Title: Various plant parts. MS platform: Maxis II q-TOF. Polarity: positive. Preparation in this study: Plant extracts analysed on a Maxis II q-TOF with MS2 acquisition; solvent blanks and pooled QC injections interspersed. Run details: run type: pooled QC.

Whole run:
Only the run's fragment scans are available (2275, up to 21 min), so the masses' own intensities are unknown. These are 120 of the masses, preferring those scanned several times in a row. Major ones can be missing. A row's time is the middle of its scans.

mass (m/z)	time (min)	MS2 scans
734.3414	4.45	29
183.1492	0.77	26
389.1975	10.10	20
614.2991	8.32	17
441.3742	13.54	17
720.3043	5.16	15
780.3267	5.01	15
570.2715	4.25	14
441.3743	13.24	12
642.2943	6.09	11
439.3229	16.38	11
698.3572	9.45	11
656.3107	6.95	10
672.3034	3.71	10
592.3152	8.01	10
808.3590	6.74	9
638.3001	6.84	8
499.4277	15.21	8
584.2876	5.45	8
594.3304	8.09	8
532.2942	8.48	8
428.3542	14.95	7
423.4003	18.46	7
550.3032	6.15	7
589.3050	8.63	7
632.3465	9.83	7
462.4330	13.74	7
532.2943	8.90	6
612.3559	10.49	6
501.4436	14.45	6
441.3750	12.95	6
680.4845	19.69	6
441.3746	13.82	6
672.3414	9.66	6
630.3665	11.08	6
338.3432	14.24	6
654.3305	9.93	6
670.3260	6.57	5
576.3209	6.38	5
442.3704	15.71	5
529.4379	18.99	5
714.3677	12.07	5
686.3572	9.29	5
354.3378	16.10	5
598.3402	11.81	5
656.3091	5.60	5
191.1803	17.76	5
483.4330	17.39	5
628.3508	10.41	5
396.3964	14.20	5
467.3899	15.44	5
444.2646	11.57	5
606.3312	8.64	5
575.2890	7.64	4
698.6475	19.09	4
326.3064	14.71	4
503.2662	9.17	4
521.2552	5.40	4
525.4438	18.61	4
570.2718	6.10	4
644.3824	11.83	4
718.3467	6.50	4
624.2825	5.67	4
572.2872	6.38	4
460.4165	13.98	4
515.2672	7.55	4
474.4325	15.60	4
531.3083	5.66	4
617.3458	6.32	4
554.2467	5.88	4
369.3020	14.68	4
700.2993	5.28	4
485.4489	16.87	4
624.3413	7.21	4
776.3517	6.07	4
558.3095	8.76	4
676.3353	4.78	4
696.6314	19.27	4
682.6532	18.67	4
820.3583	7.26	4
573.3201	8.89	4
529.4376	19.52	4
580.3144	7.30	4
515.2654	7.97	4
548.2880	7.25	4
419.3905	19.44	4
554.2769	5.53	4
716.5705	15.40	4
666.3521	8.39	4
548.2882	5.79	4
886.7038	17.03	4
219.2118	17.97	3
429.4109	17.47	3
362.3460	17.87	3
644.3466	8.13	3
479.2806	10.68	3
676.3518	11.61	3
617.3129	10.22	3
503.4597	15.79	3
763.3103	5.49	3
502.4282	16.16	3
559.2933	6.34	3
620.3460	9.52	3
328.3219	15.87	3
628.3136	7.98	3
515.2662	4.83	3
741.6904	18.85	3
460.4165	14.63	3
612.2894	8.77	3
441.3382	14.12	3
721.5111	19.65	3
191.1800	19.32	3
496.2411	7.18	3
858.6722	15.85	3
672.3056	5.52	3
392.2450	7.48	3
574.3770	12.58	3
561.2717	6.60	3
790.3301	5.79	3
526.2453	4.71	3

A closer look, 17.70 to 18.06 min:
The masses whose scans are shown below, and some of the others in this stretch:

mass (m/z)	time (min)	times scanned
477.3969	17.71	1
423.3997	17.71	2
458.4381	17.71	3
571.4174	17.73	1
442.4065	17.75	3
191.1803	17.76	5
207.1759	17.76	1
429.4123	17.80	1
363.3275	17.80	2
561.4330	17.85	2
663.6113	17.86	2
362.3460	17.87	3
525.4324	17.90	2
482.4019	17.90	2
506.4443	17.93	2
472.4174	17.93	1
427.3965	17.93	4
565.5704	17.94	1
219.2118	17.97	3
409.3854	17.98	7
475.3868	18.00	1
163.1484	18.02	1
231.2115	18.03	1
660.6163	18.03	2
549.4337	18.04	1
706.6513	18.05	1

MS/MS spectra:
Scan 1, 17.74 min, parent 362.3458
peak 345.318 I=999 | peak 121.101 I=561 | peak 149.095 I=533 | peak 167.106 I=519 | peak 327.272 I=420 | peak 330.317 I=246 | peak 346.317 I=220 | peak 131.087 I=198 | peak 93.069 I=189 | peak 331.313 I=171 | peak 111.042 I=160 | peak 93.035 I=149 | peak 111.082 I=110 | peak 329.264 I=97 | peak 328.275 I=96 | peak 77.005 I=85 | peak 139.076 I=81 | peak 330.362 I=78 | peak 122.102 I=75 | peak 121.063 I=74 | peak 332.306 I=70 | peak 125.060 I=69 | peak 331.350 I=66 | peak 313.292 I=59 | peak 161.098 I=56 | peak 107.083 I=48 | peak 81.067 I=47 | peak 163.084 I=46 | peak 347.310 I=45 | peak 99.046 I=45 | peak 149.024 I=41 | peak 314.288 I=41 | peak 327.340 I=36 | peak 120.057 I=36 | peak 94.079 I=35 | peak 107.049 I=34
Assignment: Candidate ion formulas, none certain: C24H44NO+ 0.41. Mass differences fit NH3 to 345.318, CH4O to 330.317.

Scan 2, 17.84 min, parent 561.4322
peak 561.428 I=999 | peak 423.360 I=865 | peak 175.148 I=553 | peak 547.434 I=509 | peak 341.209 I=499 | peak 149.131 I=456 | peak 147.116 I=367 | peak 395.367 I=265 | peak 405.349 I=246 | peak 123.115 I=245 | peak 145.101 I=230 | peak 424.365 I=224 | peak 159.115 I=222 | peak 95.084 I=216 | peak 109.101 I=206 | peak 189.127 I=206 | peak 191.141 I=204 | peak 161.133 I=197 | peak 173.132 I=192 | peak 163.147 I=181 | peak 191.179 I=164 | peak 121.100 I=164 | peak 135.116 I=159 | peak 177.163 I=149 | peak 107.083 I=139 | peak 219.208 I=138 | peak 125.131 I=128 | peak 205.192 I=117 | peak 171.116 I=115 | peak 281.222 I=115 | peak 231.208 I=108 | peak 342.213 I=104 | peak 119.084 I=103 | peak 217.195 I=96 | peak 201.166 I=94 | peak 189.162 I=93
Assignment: By mass alone: 125.131 C9H17+.

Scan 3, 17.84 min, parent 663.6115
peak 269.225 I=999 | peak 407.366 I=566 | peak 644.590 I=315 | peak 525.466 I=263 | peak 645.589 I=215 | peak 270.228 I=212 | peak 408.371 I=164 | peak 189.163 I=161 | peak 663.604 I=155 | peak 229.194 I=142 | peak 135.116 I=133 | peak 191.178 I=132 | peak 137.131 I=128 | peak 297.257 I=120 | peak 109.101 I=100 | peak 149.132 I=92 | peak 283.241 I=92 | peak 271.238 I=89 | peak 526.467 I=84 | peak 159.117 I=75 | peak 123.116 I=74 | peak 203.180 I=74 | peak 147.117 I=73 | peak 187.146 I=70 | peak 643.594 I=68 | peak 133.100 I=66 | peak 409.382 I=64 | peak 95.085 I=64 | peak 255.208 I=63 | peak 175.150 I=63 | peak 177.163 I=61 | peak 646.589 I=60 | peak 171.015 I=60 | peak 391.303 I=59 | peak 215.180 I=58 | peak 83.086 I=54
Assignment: Candidate ion formulas, none certain: C46H79O2+ 0.47. By mass alone: 83.086 C6H11+.

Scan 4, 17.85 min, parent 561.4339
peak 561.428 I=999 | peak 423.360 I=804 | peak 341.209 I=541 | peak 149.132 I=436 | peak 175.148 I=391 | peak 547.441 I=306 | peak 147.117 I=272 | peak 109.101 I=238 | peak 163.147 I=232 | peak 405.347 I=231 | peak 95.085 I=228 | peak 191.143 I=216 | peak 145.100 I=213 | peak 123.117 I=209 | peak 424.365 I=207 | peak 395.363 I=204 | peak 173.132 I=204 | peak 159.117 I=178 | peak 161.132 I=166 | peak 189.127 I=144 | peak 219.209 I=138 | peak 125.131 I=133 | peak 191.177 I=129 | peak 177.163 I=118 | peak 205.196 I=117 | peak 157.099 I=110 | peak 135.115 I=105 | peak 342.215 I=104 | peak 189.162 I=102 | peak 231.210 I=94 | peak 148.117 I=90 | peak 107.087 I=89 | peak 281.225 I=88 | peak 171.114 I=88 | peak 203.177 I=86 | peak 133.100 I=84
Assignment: Candidate ion formulas, none certain: C38H57O3+ 0.12. By mass alone: 125.131 C9H17+, 123.117 C9H15+, 107.087 C8H11+.

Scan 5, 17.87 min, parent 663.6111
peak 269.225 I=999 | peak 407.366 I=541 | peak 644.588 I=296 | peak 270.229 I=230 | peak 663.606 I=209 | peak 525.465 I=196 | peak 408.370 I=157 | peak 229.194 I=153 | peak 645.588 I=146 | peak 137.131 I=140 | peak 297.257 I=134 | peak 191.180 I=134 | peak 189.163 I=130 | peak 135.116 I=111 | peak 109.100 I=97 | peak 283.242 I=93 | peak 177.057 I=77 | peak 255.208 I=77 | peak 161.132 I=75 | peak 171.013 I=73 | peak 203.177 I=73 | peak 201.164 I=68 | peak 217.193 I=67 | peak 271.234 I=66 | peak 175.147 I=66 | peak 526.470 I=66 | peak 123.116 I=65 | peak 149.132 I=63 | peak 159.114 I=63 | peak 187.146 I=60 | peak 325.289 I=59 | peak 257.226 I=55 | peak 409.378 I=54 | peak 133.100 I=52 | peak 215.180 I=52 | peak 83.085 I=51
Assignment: Candidate ion formulas, none certain: C46H79O2+ 0.35. By mass alone: 83.085 C6H11+.

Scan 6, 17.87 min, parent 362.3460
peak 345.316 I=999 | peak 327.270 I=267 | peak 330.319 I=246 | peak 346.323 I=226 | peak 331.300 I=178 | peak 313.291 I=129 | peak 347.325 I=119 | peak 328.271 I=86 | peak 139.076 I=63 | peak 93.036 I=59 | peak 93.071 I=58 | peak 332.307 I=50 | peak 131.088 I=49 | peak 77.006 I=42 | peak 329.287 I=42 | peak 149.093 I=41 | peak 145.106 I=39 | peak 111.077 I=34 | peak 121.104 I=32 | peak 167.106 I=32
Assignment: Mass differences fit NH3 to 345.316, CH4O to 330.319. By mass alone: 93.071 C7H9+.

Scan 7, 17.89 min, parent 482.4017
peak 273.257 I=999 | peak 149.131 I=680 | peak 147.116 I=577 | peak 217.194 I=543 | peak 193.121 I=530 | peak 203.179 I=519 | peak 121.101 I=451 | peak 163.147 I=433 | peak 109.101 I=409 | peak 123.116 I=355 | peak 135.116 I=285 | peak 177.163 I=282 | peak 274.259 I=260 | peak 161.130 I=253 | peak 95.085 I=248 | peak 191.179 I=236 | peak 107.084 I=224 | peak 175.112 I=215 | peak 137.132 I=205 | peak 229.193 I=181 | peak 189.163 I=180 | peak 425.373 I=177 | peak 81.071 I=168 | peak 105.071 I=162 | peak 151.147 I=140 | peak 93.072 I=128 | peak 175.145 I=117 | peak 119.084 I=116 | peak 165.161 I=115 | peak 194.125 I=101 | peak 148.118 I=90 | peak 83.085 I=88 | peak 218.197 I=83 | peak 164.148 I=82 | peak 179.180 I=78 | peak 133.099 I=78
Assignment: Likely formula C32H48O2 ([M+NH4]+, ion C32H52NO2+). Estimated probability 0.82.
Annotated peaks:
425.373 C30H49O+ (loss of C2H3NO)
273.257 C20H33+
229.193 C17H25+
217.194 C16H25+
203.179 C15H23+
193.121 C12H17O2+
191.179 C14H23+
189.163 C14H21+
179.180 C13H23+
177.163 C13H21+
175.112 C12H15O+
163.147 C12H19+
161.130 C12H17+
151.147 C11H19+
149.131 C11H17+
147.116 C11H15+
137.132 C10H17+
135.116 C10H15+
133.099 C10H13+
123.116 C9H15+
121.101 C9H13+
119.084 C9H11+
109.101 C8H13+
107.084 C8H11+
105.071 C8H9+
95.085 C7H11+
83.085 C6H11+
81.071 C6H9+

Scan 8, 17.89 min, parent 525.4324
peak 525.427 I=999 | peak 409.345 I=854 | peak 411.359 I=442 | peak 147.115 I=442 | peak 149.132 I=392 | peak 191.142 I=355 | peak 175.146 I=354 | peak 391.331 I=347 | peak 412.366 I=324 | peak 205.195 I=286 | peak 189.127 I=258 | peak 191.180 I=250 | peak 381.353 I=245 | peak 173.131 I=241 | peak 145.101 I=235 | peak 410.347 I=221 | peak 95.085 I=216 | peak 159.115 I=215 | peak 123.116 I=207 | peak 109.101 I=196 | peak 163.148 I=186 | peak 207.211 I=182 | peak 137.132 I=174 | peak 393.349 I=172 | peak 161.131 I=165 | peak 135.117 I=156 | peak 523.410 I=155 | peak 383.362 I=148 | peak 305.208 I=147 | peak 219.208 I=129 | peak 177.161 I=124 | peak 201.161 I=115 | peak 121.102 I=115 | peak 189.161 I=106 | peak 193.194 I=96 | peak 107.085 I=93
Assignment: Tentative composition C35H57O3+. Estimated probability 0.56.
Annotated peaks:
525.427 precursor
411.359 C29H47O+
409.345 C29H45O+
393.349 C29H45+
391.331 C29H43+
383.362 C28H47+
381.353 C28H45+
305.208 C19H29O3+
219.208 C16H27+
207.211 C15H27+
205.195 C15H25+
201.161 C15H21+
193.194 C14H25+
191.180 C14H23+
191.142 C13H19O+
189.127 C13H17O+
177.161 C13H21+
175.146 C13H19+
173.131 C13H17+
163.148 C12H19+
161.131 C12H17+
159.115 C12H15+
149.132 C11H17+
147.115 C11H15+
145.101 C11H13+
137.132 C10H17+
135.117 C10H15+
123.116 C9H15+
121.102 C9H13+
109.101 C8H13+
107.085 C8H11+
95.085 C7H11+

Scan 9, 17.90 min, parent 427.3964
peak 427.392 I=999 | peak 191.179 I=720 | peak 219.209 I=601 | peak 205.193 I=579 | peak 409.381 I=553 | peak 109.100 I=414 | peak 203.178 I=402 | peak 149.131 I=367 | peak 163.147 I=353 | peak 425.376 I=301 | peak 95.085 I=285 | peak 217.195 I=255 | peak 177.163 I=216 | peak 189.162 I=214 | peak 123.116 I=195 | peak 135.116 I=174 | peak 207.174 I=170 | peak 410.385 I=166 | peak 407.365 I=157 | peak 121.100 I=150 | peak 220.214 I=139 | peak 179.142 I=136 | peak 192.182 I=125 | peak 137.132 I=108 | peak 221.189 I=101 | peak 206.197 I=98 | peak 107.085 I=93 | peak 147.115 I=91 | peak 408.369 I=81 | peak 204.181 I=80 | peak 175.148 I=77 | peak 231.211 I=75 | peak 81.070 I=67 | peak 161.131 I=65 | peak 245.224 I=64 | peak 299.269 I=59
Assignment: The ion is C30H51O+. This scan alone may not settle the call. Estimated probability 0.97.
Annotated peaks:
427.392 precursor
409.381 C30H49+ (loss of H2O)
299.269 C22H35+
245.224 C18H29+
231.211 C17H27+
221.189 C15H25O+
219.209 C16H27+
217.195 C16H25+
207.174 C14H23O+
205.193 C15H25+
203.178 C15H23+
191.179 C14H23+
189.162 C14H21+
179.142 C12H19O+
177.163 C13H21+
175.148 C13H19+
163.147 C12H19+
161.131 C12H17+
149.131 C11H17+
147.115 C11H15+
137.132 C10H17+
135.116 C10H15+
123.116 C9H15+
121.100 C9H13+
109.100 C8H13+
107.085 C8H11+
95.085 C7H11+
81.070 C6H9+

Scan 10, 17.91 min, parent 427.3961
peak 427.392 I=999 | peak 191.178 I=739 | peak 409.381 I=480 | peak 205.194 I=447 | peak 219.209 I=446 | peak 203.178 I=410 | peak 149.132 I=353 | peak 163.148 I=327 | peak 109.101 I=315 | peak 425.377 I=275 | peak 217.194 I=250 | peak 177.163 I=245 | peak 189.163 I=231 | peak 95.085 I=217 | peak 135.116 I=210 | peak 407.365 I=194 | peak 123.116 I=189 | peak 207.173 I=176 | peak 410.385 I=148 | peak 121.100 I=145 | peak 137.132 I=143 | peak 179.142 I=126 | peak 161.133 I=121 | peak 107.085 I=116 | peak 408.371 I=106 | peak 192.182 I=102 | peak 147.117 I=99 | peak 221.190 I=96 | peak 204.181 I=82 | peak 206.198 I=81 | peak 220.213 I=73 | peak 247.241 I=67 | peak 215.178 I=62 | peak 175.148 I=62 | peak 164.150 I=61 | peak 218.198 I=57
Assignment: The ion is C30H51O+. This scan alone may not settle the call. Estimated probability 0.97.
Annotated peaks:
427.392 precursor
409.381 C30H49+ (loss of H2O)
247.241 C18H31+
221.190 C15H25O+
219.209 C16H27+
217.194 C16H25+
215.178 C16H23+
207.173 C14H23O+
205.194 C15H25+
203.178 C15H23+
191.178 C14H23+
189.163 C14H21+
179.142 C12H19O+
177.163 C13H21+
175.148 C13H19+
163.148 C12H19+
161.133 C12H17+
149.132 C11H17+
147.117 C11H15+
137.132 C10H17+
135.116 C10H15+
123.116 C9H15+
121.100 C9H13+
109.101 C8H13+
107.085 C8H11+
95.085 C7H11+

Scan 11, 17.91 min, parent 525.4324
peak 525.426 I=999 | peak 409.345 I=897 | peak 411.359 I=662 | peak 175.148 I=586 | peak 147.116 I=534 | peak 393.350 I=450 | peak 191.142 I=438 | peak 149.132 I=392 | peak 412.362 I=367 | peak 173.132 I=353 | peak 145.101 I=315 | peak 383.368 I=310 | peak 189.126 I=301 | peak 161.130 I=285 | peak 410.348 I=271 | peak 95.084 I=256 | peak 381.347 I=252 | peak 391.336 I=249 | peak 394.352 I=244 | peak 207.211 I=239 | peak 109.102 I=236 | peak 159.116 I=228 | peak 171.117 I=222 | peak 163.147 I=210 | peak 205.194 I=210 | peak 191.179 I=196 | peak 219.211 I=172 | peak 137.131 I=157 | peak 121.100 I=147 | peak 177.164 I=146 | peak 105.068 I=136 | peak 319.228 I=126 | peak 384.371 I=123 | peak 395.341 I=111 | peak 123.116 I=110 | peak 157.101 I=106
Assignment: Tentative composition C35H57O3+. Estimated probability 0.56.
Annotated peaks:
525.426 precursor
411.359 C29H47O+
409.345 C29H45O+
393.350 C29H45+
391.336 C29H43+
383.368 C28H47+
381.347 C28H45+
319.228 C20H31O3+
219.211 C16H27+
207.211 C15H27+
205.194 C15H25+
191.179 C14H23+
191.142 C13H19O+
189.126 C13H17O+
177.164 C13H21+
175.148 C13H19+
173.132 C13H17+
171.117 C13H15+
163.147 C12H19+
161.130 C12H17+
159.116 C12H15+
157.101 C12H13+
149.132 C11H17+
147.116 C11H15+
145.101 C11H13+
137.131 C10H17+
123.116 C9H15+
121.100 C9H13+
109.102 C8H13+
105.068 C8H9+
95.084 C7H11+

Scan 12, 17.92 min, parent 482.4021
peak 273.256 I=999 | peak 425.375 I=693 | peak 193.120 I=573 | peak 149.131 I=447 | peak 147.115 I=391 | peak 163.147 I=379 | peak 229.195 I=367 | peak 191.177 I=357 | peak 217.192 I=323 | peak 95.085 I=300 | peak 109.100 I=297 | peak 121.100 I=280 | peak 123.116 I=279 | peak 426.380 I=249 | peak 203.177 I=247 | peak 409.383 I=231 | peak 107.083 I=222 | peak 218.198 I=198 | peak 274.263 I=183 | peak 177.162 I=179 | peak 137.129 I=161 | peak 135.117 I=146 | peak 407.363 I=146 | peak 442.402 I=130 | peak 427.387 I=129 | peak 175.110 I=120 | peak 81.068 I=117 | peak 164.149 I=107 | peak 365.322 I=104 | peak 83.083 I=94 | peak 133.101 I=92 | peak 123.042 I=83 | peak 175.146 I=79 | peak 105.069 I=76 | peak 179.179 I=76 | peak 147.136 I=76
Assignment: Likely formula C32H48O2 ([M+NH4]+, ion C32H52NO2+). Estimated probability 0.79.
Annotated peaks:
425.375 C30H49O+ (loss of C2H3NO)
409.383 C30H49+ (loss of C2H3NO2)
407.363 C30H47+ (loss of C2H5NO2)
365.322 C27H41+
273.256 C20H33+
229.195 C17H25+
217.192 C16H25+
203.177 C15H23+
193.120 C12H17O2+
191.177 C14H23+
179.179 C13H23+
177.162 C13H21+
175.146 C13H19+
175.110 C12H15O+
163.147 C12H19+
149.131 C11H17+
147.115 C11H15+
135.117 C10H15+
133.101 C10H13+
123.116 C9H15+
123.042 C7H7O2+
121.100 C9H13+
109.100 C8H13+
105.069 C8H9+
95.085 C7H11+
81.068 C6H9+

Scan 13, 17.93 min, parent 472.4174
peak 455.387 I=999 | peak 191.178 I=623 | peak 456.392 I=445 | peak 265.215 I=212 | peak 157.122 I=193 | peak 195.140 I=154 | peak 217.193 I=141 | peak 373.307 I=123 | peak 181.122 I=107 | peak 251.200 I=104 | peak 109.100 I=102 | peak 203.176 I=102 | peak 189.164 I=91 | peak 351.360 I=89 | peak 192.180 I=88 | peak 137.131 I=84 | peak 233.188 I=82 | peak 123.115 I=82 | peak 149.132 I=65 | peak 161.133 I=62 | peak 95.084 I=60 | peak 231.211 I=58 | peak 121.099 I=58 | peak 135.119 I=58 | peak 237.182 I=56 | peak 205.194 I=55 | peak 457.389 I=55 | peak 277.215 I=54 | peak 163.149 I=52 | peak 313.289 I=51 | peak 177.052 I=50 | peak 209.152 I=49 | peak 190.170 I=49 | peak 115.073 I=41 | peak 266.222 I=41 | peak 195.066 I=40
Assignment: Tentative composition C31H54NO2+. Estimated probability 0.52.
Annotated peaks:
455.387 C31H51O2+ (loss of NH3)
373.307 C25H41O2+ (loss of C6H13N)
351.360 C24H47O+
313.289 C23H37+
277.215 C18H29O2+
265.215 C17H29O2+
251.200 C16H27O2+
237.182 C15H25O2+
233.188 C16H25O+
231.211 C17H27+
217.193 C16H25+
209.152 C13H21O2+
205.194 C15H25+
195.140 C12H19O2+
191.178 C14H23+
189.164 C14H21+
181.122 C11H17O2+
163.149 C12H19+
161.133 C12H17+
157.122 C9H17O2+
149.132 C11H17+
137.131 C10H17+
123.115 C9H15+
121.099 C9H13+
115.073 C6H11O2+
109.100 C8H13+
95.084 C7H11+

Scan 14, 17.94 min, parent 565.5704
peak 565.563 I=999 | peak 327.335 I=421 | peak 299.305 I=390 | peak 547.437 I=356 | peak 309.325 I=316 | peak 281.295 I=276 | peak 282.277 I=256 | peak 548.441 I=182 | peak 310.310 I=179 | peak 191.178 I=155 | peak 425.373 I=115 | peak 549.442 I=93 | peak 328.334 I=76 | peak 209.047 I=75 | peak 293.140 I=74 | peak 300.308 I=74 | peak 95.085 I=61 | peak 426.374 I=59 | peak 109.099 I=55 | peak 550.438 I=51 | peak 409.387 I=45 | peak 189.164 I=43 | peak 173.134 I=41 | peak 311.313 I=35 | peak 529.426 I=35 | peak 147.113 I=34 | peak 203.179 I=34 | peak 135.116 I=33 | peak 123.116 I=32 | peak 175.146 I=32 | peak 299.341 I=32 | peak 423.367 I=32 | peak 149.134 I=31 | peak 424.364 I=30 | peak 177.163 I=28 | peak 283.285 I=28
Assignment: [M+H]+ of C36H72N2O2; a weak lead is N-[2-(hexadecanoylamino)ethyl]octadecanamide, CCCCCCCCCCCCCCCCCC(=O)NCCNC(=O)CCCCCCCCCCCCCCC or something close to it. Estimated probability 0.51.
Annotated peaks:
565.563 precursor
327.335 C20H43N2O+
310.310 C20H40NO+
309.325 C20H41N2+
299.341 C19H43N2+
299.305 C18H39N2O+
282.277 C18H36NO+
281.295 C18H37N2+
203.179 C15H23+
191.178 C14H23+
189.164 C14H21+
177.163 C13H21+
175.146 C13H19+
173.134 C13H17+
149.134 C11H17+
147.113 C6H15N2O2+
135.116 C10H15+
123.116 C9H15+
109.099 C8H13+
95.085 C7H11+
Candidates for C36H72N2O2 [M+H]+, with the chance of each:
0.43 N-[2-(hexadecanoylamino)ethyl]octadecanamide, CCCCCCCCCCCCCCCCCC(=O)NCCNC(=O)CCCCCCCCCCCCCCC
0.57 not listed

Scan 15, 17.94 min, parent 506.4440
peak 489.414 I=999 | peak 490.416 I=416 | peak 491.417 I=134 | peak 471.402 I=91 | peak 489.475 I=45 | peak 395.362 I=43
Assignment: Candidate ion formulas, none certain: C28H60NO6+ 0.45. Mass differences fit NH3 to 489.414.

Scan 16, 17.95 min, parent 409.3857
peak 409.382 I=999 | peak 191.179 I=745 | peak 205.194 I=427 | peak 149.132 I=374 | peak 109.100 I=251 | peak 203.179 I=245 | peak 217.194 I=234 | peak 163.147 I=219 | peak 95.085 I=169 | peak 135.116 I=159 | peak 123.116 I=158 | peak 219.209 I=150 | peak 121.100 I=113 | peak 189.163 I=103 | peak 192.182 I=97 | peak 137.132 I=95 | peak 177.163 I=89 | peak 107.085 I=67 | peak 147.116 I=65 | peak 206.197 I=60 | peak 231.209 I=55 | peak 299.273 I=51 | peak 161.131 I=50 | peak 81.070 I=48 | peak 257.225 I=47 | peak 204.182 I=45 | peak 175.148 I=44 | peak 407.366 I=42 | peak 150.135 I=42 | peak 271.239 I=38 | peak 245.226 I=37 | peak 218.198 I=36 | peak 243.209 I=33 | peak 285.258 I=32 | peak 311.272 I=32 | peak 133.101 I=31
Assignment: Tentative composition C30H49+. This scan alone may not settle the call. Estimated probability 0.79.
Annotated peaks:
409.382 precursor
311.272 C23H35+ (loss of C7H14)
299.273 C22H35+
285.258 C21H33+
271.239 C20H31+
257.225 C19H29+
245.226 C18H29+
243.209 C18H27+
231.209 C17H27+
219.209 C16H27+
217.194 C16H25+
205.194 C15H25+
203.179 C15H23+
191.179 C14H23+
189.163 C14H21+
177.163 C13H21+
175.148 C13H19+
163.147 C12H19+
161.131 C12H17+
149.132 C11H17+
147.116 C11H15+
137.132 C10H17+
135.116 C10H15+
133.101 C10H13+
123.116 C9H15+
121.100 C9H13+
109.100 C8H13+
107.085 C8H11+
95.085 C7H11+
81.070 C6H9+

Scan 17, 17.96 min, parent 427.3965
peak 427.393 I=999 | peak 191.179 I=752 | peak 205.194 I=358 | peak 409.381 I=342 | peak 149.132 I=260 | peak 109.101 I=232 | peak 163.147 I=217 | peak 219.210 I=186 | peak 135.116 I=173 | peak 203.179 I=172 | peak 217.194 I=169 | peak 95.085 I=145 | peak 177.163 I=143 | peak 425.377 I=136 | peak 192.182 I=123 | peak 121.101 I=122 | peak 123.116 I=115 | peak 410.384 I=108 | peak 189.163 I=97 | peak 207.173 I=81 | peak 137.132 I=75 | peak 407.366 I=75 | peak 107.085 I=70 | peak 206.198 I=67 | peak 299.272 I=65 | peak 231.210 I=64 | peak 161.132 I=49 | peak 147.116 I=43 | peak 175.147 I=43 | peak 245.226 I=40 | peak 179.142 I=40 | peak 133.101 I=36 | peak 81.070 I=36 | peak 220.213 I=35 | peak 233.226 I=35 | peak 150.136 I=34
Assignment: The ion is C30H51O+. This scan alone may not settle the call. Estimated probability 0.97.
Annotated peaks:
427.393 precursor
409.381 C30H49+ (loss of H2O)
299.272 C22H35+
245.226 C18H29+
233.226 C17H29+
231.210 C17H27+
219.210 C16H27+
217.194 C16H25+
207.173 C14H23O+
205.194 C15H25+
203.179 C15H23+
191.179 C14H23+
189.163 C14H21+
179.142 C12H19O+
177.163 C13H21+
175.147 C13H19+
163.147 C12H19+
161.132 C12H17+
149.132 C11H17+
147.116 C11H15+
137.132 C10H17+
135.116 C10H15+
133.101 C10H13+
123.116 C9H15+
121.101 C9H13+
109.101 C8H13+
107.085 C8H11+
95.085 C7H11+
81.070 C6H9+

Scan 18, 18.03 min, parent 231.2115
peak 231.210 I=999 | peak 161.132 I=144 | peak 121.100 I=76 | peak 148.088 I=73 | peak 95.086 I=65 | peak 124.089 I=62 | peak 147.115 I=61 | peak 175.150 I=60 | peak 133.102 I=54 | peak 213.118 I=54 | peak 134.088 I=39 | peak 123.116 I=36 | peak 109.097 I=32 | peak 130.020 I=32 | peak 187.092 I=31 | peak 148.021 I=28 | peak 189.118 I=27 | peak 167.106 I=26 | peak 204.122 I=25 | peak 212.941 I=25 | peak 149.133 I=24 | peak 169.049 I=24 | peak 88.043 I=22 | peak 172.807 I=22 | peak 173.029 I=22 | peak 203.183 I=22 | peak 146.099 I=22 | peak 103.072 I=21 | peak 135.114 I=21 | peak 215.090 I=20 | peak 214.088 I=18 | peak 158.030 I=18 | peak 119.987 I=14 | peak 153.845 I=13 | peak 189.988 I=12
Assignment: Tentative composition C17H27+.

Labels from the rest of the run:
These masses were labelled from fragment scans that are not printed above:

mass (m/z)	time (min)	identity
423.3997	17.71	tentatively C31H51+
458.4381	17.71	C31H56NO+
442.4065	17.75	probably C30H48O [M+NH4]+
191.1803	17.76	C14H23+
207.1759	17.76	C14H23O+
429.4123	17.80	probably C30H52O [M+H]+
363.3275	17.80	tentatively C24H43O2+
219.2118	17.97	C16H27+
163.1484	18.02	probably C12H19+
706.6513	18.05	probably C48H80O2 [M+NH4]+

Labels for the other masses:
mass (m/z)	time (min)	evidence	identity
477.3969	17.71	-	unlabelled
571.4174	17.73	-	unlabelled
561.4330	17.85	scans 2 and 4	unlabelled
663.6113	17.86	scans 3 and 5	unlabelled
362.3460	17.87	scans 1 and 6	unlabelled
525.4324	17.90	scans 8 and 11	tentatively C35H57O3+
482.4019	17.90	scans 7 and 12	probably C32H48O2 [M+NH4]+
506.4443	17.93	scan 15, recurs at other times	unlabelled (perhaps background, or a peak's tail)
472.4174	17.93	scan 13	tentatively C31H54NO2+
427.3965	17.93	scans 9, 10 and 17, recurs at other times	probably C30H51O+ (perhaps background, or a peak's tail)
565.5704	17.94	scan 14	tentatively N-[2-(hexadecanoylamino)ethyl]octadecanamide or an isomer, C36H72N2O2 [M+H]+, usually a lab contaminant
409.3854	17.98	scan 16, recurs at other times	tentatively C30H49+ (perhaps background, or a peak's tail)
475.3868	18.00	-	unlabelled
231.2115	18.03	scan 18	tentatively C17H27+
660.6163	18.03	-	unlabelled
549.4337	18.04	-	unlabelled